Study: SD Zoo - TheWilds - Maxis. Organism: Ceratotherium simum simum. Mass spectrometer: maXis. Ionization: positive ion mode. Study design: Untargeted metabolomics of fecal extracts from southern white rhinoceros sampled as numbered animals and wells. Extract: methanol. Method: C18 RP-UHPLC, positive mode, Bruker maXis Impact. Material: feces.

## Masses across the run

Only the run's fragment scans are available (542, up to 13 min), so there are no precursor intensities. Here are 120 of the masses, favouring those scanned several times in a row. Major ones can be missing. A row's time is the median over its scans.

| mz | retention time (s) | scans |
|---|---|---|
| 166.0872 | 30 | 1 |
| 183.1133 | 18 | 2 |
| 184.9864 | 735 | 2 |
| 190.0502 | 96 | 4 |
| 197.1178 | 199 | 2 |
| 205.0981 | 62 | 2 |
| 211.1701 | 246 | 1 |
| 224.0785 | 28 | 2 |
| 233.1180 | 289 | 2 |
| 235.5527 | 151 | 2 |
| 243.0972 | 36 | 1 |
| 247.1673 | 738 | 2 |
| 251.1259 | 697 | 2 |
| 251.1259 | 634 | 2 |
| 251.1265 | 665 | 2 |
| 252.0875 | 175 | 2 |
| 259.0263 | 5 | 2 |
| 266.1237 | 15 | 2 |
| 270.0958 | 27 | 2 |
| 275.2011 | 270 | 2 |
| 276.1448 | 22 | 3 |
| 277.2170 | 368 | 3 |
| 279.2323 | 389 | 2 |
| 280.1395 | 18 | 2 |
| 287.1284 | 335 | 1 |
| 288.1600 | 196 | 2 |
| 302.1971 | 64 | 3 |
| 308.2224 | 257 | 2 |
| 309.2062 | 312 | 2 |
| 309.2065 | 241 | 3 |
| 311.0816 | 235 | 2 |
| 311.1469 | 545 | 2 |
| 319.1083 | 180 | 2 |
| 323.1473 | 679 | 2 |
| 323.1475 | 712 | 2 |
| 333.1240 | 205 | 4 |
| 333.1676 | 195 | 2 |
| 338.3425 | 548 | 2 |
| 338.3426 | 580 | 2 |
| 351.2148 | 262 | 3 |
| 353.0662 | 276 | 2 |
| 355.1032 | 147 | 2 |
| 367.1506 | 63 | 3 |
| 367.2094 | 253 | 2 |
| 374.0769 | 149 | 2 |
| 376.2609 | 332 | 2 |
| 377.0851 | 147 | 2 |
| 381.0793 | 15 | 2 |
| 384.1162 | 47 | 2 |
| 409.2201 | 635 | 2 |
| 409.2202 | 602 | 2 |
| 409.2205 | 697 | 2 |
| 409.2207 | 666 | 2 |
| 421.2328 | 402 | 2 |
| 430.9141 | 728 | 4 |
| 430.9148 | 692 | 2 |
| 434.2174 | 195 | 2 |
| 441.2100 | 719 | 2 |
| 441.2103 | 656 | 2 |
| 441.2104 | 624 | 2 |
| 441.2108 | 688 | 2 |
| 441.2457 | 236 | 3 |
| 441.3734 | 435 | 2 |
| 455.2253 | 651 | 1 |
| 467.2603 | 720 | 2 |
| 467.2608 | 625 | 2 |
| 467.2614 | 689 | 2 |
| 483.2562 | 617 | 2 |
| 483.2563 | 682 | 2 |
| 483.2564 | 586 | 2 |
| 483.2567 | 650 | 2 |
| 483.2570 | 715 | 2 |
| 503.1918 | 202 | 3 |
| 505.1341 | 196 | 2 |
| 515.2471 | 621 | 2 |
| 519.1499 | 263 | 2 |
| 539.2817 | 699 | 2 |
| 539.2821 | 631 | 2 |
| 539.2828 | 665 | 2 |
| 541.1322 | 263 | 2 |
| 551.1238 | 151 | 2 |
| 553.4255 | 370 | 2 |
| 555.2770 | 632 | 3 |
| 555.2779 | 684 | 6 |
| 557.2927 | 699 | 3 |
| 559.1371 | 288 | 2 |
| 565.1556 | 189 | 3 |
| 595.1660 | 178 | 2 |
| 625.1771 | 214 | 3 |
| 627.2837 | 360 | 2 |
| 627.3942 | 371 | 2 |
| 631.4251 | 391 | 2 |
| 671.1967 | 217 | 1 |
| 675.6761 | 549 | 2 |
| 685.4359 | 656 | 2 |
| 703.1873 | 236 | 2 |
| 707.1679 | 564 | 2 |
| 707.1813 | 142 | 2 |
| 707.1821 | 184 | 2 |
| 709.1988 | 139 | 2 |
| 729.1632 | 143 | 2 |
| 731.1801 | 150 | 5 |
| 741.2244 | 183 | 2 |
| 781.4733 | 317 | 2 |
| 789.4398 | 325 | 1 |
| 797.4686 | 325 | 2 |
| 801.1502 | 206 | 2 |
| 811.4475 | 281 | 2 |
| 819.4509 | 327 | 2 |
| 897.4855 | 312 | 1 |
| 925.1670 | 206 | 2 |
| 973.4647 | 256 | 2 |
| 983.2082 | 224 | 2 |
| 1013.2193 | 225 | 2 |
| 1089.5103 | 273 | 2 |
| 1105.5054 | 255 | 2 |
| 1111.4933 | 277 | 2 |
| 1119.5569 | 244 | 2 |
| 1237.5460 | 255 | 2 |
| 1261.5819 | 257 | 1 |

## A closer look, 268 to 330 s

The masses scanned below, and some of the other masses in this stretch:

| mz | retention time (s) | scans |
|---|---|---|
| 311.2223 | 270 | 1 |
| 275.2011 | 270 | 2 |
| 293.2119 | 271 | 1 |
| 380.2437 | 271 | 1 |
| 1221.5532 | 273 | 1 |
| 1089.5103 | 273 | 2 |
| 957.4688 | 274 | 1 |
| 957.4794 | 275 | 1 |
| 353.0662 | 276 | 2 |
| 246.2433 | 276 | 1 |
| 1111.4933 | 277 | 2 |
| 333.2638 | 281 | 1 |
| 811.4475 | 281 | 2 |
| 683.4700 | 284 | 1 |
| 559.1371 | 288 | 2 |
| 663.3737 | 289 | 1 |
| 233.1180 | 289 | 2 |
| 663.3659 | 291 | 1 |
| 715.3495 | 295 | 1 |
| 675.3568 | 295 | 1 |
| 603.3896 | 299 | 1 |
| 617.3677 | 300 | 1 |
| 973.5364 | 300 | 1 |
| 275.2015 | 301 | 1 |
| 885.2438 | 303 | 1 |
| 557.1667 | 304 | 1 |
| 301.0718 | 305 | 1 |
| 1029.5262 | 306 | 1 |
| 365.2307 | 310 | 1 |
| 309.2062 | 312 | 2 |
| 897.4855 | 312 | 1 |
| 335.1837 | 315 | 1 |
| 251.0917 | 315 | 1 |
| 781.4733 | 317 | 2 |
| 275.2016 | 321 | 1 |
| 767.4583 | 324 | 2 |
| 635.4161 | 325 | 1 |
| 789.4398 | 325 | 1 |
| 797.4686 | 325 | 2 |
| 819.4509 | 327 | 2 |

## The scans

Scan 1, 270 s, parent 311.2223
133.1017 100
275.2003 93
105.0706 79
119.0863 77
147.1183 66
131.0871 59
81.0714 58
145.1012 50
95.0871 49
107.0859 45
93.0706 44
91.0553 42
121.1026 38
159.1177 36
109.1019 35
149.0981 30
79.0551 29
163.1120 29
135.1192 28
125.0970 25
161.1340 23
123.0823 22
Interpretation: Ion C18H31O4+, likely [M+H]+ of C18H30O4; structure open.
Peaks: 79.0551 C6H7+; 91.0553 C7H7+; 93.0706 C7H9+; 95.0871 C7H11+; 105.0706 C8H9+; 107.0859 C8H11+; 109.1019 C8H13+; 119.0863 C9H11+; 121.1026 C9H13+; 125.0970 C8H13O+; 131.0871 C10H11+; 133.1017 C10H13+; 145.1012 C11H13+; 147.1183 C11H15+; 159.1177 C12H15+; 161.1340 C12H17+; 163.1120 C11H15O+

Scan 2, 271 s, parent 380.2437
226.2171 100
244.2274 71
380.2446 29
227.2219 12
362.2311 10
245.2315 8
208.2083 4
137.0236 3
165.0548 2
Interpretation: Ion C21H34NO5+, likely [M+H]+ of C21H33NO5; structure open.
Peaks: 226.2171 C14H28NO+; 244.2274 C14H30NO2+; 380.2446 precursor

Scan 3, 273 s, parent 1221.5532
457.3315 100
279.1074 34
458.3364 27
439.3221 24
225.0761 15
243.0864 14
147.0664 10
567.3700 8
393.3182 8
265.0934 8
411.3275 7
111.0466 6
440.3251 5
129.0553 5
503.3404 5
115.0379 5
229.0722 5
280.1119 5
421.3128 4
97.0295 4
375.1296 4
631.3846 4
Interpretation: Tentatively CC1OC(OC2C(OC(=O)C34CCC(C)(C)CC3C3=CCC5C6(C)CC(O)C(OC7OC(C(=O)O)C(O)C(O)C7O)C(C)(C(=O)O)C6CCC5(C)C3(C)CC4)OCC(O)C2O)C(O)C(OC2OCC(O)(CO)C2O)C1OC1OCC(O)C(O)C1O or a related isomer (C57H88O28, [M+H]+). Class: Prenol lipids.
Peaks: 97.0295 C5H5O2+; 129.0553 C6H9O3+; 147.0664 C6H11O4+; 225.0761 C11H13O5+; 229.0722 C10H13O6+; 243.0864 C11H15O6+; 265.0934 C10H17O8+; 375.1296 C16H23O10+; 393.3182 C28H41O+; 411.3275 C28H43O2+; 421.3128 C29H41O2+; 439.3221 C29H43O3+; 457.3315 C29H45O4+; 503.3404 C30H47O6+

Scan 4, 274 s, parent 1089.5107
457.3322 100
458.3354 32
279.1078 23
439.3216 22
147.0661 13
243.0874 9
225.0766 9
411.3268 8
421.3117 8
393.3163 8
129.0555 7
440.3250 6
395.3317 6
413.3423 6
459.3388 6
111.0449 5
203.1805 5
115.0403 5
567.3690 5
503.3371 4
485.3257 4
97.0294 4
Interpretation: [M+H]+, C52H80O24, CC1OC(OC2C(OC(=O)C34CCC(C)(C)CC3C3=CCC5C6(C)CC(O)C(OC7OC(C(=O)O)C(O)C(O)C7O)C(C)(C(=O)O)C6CCC5(C)C3(C)CC4)OCC(O)C2O)C(O)C(O)C1OC1OCC(O)C(O)C1O, 3-GluA-28-Xyl(1-4)Rha(1-2)Ara Medicagenic acid (NMR) [level 2] Stereochemistry is not determined.
Peaks: 97.0294 C5H5O2+; 111.0449 C6H7O2+; 115.0403 C5H7O3+; 129.0555 C6H9O3+; 147.0661 C6H11O4+; 203.1805 C15H23+; 225.0766 C11H13O5+; 243.0874 C11H15O6+; 279.1078 C11H19O8+; 393.3163 C28H41O+; 395.3317 C28H43O+; 411.3268 C28H43O2+; 413.3423 C28H45O2+; 421.3117 C29H41O2+; 439.3216 C29H43O3+; 457.3322 C29H45O4+; 485.3257 C37H41+; 503.3371 C30H47O6+

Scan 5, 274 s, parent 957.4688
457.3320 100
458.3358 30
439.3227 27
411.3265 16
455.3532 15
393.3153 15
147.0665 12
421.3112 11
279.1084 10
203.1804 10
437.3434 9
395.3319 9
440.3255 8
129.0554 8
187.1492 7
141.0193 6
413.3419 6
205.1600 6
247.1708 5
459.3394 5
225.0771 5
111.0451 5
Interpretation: Tentatively CC1OC(OC2C(OC(=O)C34CCC(C)(C)CC3C3=CCC5C6(C)CC(O)C(OC7OC(C(=O)O)C(O)C(O)C7O)C(C)(C(=O)O)C6CCC5(C)C3(C)CC4)OCC(O)C2O)C(O)C(O)C1O or a related isomer (C47H72O20, [M+H]+).
Chance of each structure for C47H72O20 [M+H]+: 41% CC1OC(OC2C(OC(=O)C34CCC(C)(C)CC3C3=CCC5C6(C)CC(O)C(OC7OC(C(=O)O)C(O)C(O)C7O)C(C)(C(=O)O)C6CCC5(C)C3(C)CC4)OCC(O)C2O)C(O)C(O)C1O; 3% Celosin H, CC1(C)CCC2(C(=O)OC3OC(CO)C(O)C(O)C3O)CCC3(C)C(=CCC4C5(C)CC(O)C(OC6OC(C(=O)O)C(O)C(OC7OCC(O)C(O)C7O)C6O)C(C)(C=O)C5CCC43C)C2C1; 3% CC1OC(OC(=O)C23CCC(C)(C)CC2C2=CCC4C5(C)CC(O)C(OC6OC(C(=O)O)C(O)C(O)C6O)C(C)(C(=O)O)C5CCC4(C)C2(C)CC3)C(OC2OCC(O)C(O)C2O)C(O)C1O (in silico); 53% other
Peaks: 111.0451 C6H7O2+; 129.0554 C6H9O3+; 141.0193 C6H5O4+; 147.0665 C6H11O4+; 187.1492 C14H19+; 203.1804 C15H23+; 205.1600 C14H21O+; 225.0771 C11H13O5+; 247.1708 C16H23O2+; 279.1084 C11H19O8+; 395.3319 C28H43O+; 411.3265 C28H43O2+; 413.3419 C28H45O2+; 421.3112 C29H41O2+; 437.3434 C30H45O2+; 439.3227 C29H43O3+; 455.3532 C30H47O3+; 457.3320 C29H45O4+

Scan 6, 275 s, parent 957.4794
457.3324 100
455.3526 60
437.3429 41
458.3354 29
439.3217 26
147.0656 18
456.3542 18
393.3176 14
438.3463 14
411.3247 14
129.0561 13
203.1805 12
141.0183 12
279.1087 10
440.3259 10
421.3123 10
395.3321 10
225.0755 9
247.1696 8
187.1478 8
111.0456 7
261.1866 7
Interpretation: Low-mass fragments fit 129.0561 C6H9O3+, 111.0456 C6H7O2+. No formula scored well. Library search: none.

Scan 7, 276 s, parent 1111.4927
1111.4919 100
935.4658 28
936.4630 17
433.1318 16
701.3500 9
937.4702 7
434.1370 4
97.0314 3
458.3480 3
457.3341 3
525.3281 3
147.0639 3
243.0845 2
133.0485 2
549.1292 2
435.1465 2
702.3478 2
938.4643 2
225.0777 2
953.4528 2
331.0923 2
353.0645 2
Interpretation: Appears at about the same time as scan 4, and the two masses fit one molecule, C52H80O24, as [M+H]+ there and [M+Na]+ here. Going by this scan only: Neutral losses: C6H8O6 to 935.4658. No formula scored well. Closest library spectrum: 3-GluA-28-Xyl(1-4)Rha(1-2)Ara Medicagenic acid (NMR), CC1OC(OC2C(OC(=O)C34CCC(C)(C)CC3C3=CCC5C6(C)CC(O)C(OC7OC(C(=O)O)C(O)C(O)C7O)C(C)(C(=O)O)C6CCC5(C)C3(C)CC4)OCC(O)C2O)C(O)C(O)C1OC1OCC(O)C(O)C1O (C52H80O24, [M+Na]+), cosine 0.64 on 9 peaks; too weak to name it.

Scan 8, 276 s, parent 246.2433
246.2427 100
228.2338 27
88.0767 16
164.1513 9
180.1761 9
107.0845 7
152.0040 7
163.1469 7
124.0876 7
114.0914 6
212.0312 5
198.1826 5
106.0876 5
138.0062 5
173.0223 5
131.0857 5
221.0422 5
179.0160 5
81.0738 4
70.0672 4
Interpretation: Ion formula C14H32NO2+; adduct and structure open.

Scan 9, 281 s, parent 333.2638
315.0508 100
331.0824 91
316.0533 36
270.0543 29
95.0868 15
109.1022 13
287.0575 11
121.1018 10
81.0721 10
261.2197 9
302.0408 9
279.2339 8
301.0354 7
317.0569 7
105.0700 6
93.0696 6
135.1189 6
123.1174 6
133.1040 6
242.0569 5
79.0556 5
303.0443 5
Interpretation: Low-mass fragments fit 123.1174 C9H15+, 121.1018 C9H13+, 109.1022 C8H13+, 105.0700 C8H9+, 95.0868 C7H11+, 93.0696 C7H9+, 79.0556 C6H7+. No formula scored well. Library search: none.

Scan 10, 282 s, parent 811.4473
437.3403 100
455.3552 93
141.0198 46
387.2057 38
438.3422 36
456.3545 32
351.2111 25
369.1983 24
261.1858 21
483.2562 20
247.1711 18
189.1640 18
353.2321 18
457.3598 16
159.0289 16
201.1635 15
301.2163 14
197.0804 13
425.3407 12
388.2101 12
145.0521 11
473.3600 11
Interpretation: Ion formula probably C42H67O15+. This scan alone may not settle the call.

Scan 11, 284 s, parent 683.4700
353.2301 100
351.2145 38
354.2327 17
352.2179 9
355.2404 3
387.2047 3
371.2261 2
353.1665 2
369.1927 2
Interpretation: Ion formula probably C36H68NaO10+.

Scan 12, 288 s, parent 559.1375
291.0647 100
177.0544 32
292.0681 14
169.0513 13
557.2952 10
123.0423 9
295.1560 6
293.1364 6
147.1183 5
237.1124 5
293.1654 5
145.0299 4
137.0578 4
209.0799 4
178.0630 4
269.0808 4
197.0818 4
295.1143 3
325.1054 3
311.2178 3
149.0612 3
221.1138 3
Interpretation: Ion formula probably C32H24NaO8+.
Peaks: 123.0423 C5H8NaO2+; 137.0578 C6H10NaO2+; 145.0299 C9H5O2+; 169.0513 C8H9O4+; 177.0544 C8H10NaO3+; 291.0647 C16H12NaO4+

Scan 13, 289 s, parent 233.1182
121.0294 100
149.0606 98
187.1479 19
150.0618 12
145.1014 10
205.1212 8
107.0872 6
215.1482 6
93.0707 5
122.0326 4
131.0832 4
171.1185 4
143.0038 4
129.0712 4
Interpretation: Ion formula C14H17O3+; adduct and structure open. This scan alone may not settle the call.
Peaks: 93.0707 C7H9+; 121.0294 C7H5O2+; 145.1014 C11H13+ (loss of C3H4O3); 149.0606 C9H9O2+ (loss of C5H8O); 171.1185 C13H15+ (loss of CH2O3)

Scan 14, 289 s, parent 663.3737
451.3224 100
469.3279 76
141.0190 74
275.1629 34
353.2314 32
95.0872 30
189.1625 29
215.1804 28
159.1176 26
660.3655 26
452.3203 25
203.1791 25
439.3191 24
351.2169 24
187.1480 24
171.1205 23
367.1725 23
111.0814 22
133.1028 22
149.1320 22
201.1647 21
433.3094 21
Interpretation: Low-mass fragments fit 159.1176 C12H15+, 133.1028 C10H13+, 111.0814 C7H11O+. No formula scored well. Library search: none.

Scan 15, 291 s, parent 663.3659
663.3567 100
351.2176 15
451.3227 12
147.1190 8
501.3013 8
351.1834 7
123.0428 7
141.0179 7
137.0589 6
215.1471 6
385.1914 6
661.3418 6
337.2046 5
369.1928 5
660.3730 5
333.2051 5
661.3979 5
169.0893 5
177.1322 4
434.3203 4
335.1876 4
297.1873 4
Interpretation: No formula scored well. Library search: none.

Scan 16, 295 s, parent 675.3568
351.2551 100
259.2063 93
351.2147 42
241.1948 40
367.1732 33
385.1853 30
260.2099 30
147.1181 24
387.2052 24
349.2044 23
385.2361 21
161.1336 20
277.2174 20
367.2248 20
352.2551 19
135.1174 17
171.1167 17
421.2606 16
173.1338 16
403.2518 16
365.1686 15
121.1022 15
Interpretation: Low-mass fragments fit 173.1338 C13H17+, 161.1336 C12H17+, 147.1181 C11H15+, 135.1174 C10H15+, 121.1022 C9H13+. No formula scored well. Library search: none.

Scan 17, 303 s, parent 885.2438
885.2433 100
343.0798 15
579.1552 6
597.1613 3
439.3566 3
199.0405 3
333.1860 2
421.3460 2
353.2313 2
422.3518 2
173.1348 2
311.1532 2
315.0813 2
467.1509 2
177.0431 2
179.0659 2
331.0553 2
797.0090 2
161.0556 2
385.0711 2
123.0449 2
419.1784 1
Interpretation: Likely COc1cc(C=CC(=O)OCC2OC(COC(C)=O)(OC3OC(COC(C)=O)C(OC(C)=O)C(O)C3OC(C)=O)C(OC(=O)C=Cc3ccc(O)c(OC)c3)C2O)ccc1O or a close isomer (C40H46O21, [M+Na]+). This scan alone may not settle the call.
Chance of each structure for C40H46O21 [M+Na]+: 14% COc1cc(C=CC(=O)OCC2OC(COC(C)=O)(OC3OC(COC(C)=O)C(OC(C)=O)C(O)C3OC(C)=O)C(OC(=O)C=Cc3ccc(O)c(OC)c3)C2O)ccc1O; 8% COc1cc(C=CC(=O)OCC2OC(COC(C)=O)(OC3OC(COC(C)=O)C(O)C(OC(C)=O)C3OC(C)=O)C(OC(=O)C=Cc3ccc(O)c(OC)c3)C2O)ccc1O; 5% COc1cc(C=CC(=O)OCC2OC(COC(C)=O)(OC3OC(COC(C)=O)C(OC(C)=O)C(OC(C)=O)C3O)C(OC(=O)C=Cc3ccc(O)c(OC)c3)C2O)ccc1O; 3% COc1cc(C=CC(=O)OCC2OC(CO)(OC3OC(COC(C)=O)C(OC(C)=O)C(O)C3OC(C)=O)C(OC(=O)C=Cc3ccc(OC(C)=O)c(OC)c3)C2O)ccc1O (in silico); 70% other
Peaks: 123.0449 C7H7O2+; 199.0405 C12H7O3+; 343.0798 C16H16NaO7+; 353.2313 C18H34NaO5+; 885.2433 precursor

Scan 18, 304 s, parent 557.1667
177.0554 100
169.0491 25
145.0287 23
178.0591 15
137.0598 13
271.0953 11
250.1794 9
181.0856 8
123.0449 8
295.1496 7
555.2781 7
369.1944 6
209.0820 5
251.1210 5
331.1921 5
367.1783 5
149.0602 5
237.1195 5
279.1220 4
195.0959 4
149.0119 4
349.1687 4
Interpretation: Ion C28H29O12+, likely [M+H-H2O]+ of C28H30O13; structure open. This scan alone may not settle the call.
Peaks: 123.0449 C7H7O2+; 137.0598 C8H9O2+; 145.0287 C9H5O2+; 149.0602 C9H9O2+; 177.0554 C10H9O3+; 209.0820 C11H13O4+; 295.1496 C23H19+

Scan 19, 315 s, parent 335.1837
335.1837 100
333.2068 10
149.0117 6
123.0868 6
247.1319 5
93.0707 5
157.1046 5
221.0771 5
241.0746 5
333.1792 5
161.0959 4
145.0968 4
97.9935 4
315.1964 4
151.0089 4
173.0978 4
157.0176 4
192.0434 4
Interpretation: Ion formula probably C17H28NaO5+. This scan alone may not settle the call.

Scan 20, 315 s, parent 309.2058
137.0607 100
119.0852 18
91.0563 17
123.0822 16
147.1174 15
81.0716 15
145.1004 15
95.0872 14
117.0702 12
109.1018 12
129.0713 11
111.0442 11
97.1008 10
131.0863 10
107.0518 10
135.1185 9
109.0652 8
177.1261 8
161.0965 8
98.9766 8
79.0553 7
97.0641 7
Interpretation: Ion C18H29O4+, likely [M+H]+ of C18H28O4; structure open.
Chance of each structure for C18H28O4 [M+H]+: 35% 5-O-Methylembelin, CCCCCCCCCCCC1=C(O)C(=O)C=C(OC)C1=O; 65% other
Peaks: 79.0553 C6H7+; 109.0652 C7H9O+; 109.1018 C8H13+; 111.0442 C6H7O2+; 117.0702 C9H9+; 129.0713 C10H9+; 131.0863 C10H11+; 135.1185 C10H15+; 137.0607 C8H9O2+; 147.1174 C11H15+; 161.0965 C11H13O+

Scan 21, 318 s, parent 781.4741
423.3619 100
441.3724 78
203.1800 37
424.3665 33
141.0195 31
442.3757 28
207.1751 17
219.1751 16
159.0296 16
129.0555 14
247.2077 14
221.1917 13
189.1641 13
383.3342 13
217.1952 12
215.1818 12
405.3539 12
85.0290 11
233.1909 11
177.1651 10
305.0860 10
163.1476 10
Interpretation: Ion C42H69O13+, likely [M+H]+ of C42H68O13; structure open.
Peaks: 85.0290 C4H5O2+; 129.0555 C6H9O3+; 141.0195 C6H5O4+; 159.0296 C6H7O5+; 177.1651 C13H21+; 189.1641 C14H21+; 203.1800 C15H23+; 207.1751 C14H23O+; 215.1818 C16H23+; 217.1952 C16H25+; 219.1751 C15H23O+; 221.1917 C15H25O+; 233.1909 C16H25O+; 247.2077 C17H27O+; 383.3342 C27H43O+; 405.3539 C30H45+

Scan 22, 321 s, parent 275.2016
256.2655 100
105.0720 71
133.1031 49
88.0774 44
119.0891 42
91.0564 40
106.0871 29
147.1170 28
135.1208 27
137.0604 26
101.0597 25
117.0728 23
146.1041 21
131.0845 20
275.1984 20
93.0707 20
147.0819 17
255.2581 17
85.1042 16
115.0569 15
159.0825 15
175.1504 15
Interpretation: Ion formula probably C18H27O2+.

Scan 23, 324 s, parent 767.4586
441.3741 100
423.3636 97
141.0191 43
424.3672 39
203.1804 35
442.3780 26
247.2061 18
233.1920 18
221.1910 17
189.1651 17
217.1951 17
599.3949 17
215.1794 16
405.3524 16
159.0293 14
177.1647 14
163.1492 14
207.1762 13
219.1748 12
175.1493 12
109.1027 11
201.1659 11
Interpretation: Likely Soyasaponin IV, CC1(C)CC(O)C2(C)CCC3(C)C(=CCC4C5(C)CCC(OC6OC(C(=O)O)C(O)C(O)C6OC6OCC(O)C(O)C6O)C(C)(CO)C5CCC43C)C2C1 or a close isomer (C41H66O13, [M+H]+).
Chance of each structure for C41H66O13 [M+H]+: 31% Soyasaponin IV, CC1(C)CC(O)C2(C)CCC3(C)C(=CCC4C5(C)CCC(OC6OC(C(=O)O)C(O)C(O)C6OC6OCC(O)C(O)C6O)C(C)(CO)C5CCC43C)C2C1; 5% CC1(C)CC(O)C2(C)CCC3(C)C(=CCC4C5(C)CCC(OC6OC(C(=O)O)C(O)C(O)C6OC6OC(CO)C(O)C6O)C(C)(CO)C5CCC43C)C2C1; 64% other
Peaks: 109.1027 C8H13+; 141.0191 C6H5O4+; 159.0293 C6H7O5+; 163.1492 C12H19+; 175.1493 C13H19+; 177.1647 C13H21+; 189.1651 C14H21+; 201.1659 C15H21+; 203.1804 C15H23+; 207.1762 C14H23O+; 219.1748 C15H23O+; 221.1910 C15H25O+; 233.1920 C16H25O+; 247.2061 C17H27O+; 405.3524 C30H45+; 423.3636 C30H47O+; 441.3741 C30H49O2+; 599.3949 C36H55O7+

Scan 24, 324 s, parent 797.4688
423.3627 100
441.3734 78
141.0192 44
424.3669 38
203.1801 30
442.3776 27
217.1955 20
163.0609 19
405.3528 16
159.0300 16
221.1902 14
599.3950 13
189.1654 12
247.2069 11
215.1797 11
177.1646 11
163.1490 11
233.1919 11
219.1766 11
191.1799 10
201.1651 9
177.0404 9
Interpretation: Tentatively Soyasaponin III, CC1(C)CC(O)C2(C)CCC3(C)C(=CCC4C5(C)CCC(OC6OC(C(=O)O)C(O)C(O)C6OC6OC(CO)C(O)C(O)C6O)C(C)(CO)C5CCC43C)C2C1 or a related isomer (C42H68O14, [M+H]+).
Peaks: 141.0192 C6H5O4+; 159.0300 C6H7O5+; 163.0609 C6H11O5+; 163.1490 C12H19+; 177.0404 C6H9O6+; 177.1646 C13H21+; 189.1654 C14H21+; 191.1799 C14H23+; 201.1651 C15H21+; 203.1801 C15H23+; 215.1797 C16H23+; 217.1955 C16H25+; 219.1766 C15H23O+; 221.1902 C15H25O+; 233.1919 C16H25O+; 247.2069 C17H27O+; 405.3528 C30H45+; 423.3627 C30H47O+; 441.3734 C30H49O2+; 599.3950 C36H55O7+

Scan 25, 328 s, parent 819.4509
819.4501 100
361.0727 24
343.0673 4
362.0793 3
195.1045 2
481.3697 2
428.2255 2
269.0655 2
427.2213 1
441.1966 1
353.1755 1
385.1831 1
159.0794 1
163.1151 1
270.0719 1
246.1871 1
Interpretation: Comes out with scan 24, and the two masses fit one molecule, C42H68O14, as [M+H]+ there and [M+Na]+ here. Tentatively Soyasaponin III, CC1(C)CC(O)C2(C)CCC3(C)C(=CCC4C5(C)CCC(OC6OC(C(=O)O)C(O)C(O)C6OC6OC(CO)C(O)C(O)C6O)C(C)(CO)C5CCC43C)C2C1 or a related isomer (C42H68O14, [M+Na]+).
Peaks: 159.0794 C9H12NaO+; 269.0655 C10H14NaO7+; 385.1831 C26H25O3+; 427.2213 C18H35O11+; 441.1966 C16H34NaO12+; 819.4501 precursor

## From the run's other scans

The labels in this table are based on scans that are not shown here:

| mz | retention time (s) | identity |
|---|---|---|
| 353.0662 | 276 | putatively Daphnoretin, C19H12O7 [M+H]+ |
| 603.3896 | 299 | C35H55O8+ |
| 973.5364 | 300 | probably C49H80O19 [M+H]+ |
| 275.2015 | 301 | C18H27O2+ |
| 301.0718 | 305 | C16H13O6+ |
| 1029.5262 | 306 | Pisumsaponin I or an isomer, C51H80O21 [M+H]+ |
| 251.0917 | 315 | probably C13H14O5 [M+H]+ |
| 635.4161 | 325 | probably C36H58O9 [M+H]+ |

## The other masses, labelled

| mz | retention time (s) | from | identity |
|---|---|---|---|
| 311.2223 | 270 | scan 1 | probably C18H30O4 [M+H]+ |
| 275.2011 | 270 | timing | probably [M+H-2H2O]+ of the molecule that gives 311.2223 (C18H30O4) |
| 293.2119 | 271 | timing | probably [M+H-H2O]+ of the molecule that gives 311.2223 (C18H30O4) |
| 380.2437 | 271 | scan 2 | probably C21H33NO5 [M+H]+ |
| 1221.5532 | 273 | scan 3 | tentatively CC1OC(OC2C(OC(=O)C34CCC(C)(C)CC3C3=CCC5C6(C)CC(O)C(OC7OC(C(=O)O)C(O)C(O)C7O)C(C)(C(=O)O)C6CCC5(C)C3(C)CC4)OCC(O)C2O)C(O)C(OC2OCC(O)(CO)C2O)C1OC1OCC(O)C(O)C1O or an isomer, C57H88O28 [M+H]+ |
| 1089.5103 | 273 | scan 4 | putatively 3-GluA-28-Xyl(1-4)Rha(1-2)Ara Medicagenic acid (NMR) or an isomer, C52H80O24 [M+H]+ |
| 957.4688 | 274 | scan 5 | tentatively CC1OC(OC2C(OC(=O)C34CCC(C)(C)CC3C3=CCC5C6(C)CC(O)C(OC7OC(C(=O)O)C(O)C(O)C7O)C(C)(C(=O)O)C6CCC5(C)C3(C)CC4)OCC(O)C2O)C(O)C(O)C1O or an isomer, C47H72O20 [M+H]+ |
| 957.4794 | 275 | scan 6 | unlabelled |
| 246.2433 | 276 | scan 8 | probably C14H32NO2+ |
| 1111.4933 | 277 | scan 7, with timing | probably [M+Na]+ of the molecule that gives 1089.5103 (C52H80O24) |
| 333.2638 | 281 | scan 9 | unlabelled |
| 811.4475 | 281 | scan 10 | tentatively C42H67O15+ |
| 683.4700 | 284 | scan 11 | tentatively C36H68NaO10+ |
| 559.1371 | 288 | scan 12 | tentatively C32H24NaO8+ |
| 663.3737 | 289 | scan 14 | unlabelled |
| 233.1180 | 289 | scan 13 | probably C14H17O3+ |
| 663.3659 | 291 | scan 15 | unlabelled |
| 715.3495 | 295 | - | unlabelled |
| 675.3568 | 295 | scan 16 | unlabelled |
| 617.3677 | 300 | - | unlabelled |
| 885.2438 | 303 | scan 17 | likely COc1cc(C=CC(=O)OCC2OC(COC(C)=O)(OC3OC(COC(C)=O)C(OC(C)=O)C(O)C3OC(C)=O)C(OC(=O)C=Cc3ccc(O)c(OC)c3)C2O)ccc1O or an isomer, C40H46O21 [M+Na]+ |
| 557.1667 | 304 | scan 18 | probably C28H30O13 [M+H-H2O]+ |
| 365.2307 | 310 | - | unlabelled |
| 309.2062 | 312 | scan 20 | probably C18H28O4 [M+H]+ |
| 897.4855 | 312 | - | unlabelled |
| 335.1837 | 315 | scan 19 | tentatively C17H28NaO5+ |
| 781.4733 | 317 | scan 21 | probably C42H68O13 [M+H]+ |
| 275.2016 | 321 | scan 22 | tentatively C18H27O2+ |
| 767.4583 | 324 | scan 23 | likely Soyasaponin IV or an isomer, C41H66O13 [M+H]+ |
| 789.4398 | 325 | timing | probably [M+Na]+ of the molecule that gives 767.4583 (likely Soyasaponin IV or an isomer) |
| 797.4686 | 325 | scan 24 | tentatively Soyasaponin III or an isomer, C42H68O14 [M+H]+ |
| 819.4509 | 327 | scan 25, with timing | probably [M+Na]+ of the molecule that gives 797.4686 (tentatively Soyasaponin III or an isomer) |

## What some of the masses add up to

- At 270 s, 3 masses probably come from one molecule, C18H30O4: 311.2223 [M+H]+, 293.2119 [M+H-H2O]+ and 275.2011 [M+H-2H2O]+.
- At 273 s, 2 masses probably come from one molecule, putatively 3-GluA-28-Xyl(1-4)Rha(1-2)Ara Medicagenic acid (NMR) or an isomer (C52H80O24): 1089.5103 [M+H]+ and 1111.4933 [M+Na]+.
- At 324 s, 2 masses probably come from one molecule, likely Soyasaponin IV or an isomer (C41H66O13): 767.4583 [M+H]+ and 789.4398 [M+Na]+.
- At 325 s, 2 masses probably come from one molecule, tentatively Soyasaponin III or an isomer (C42H68O14): 797.4686 [M+H]+ and 819.4509 [M+Na]+.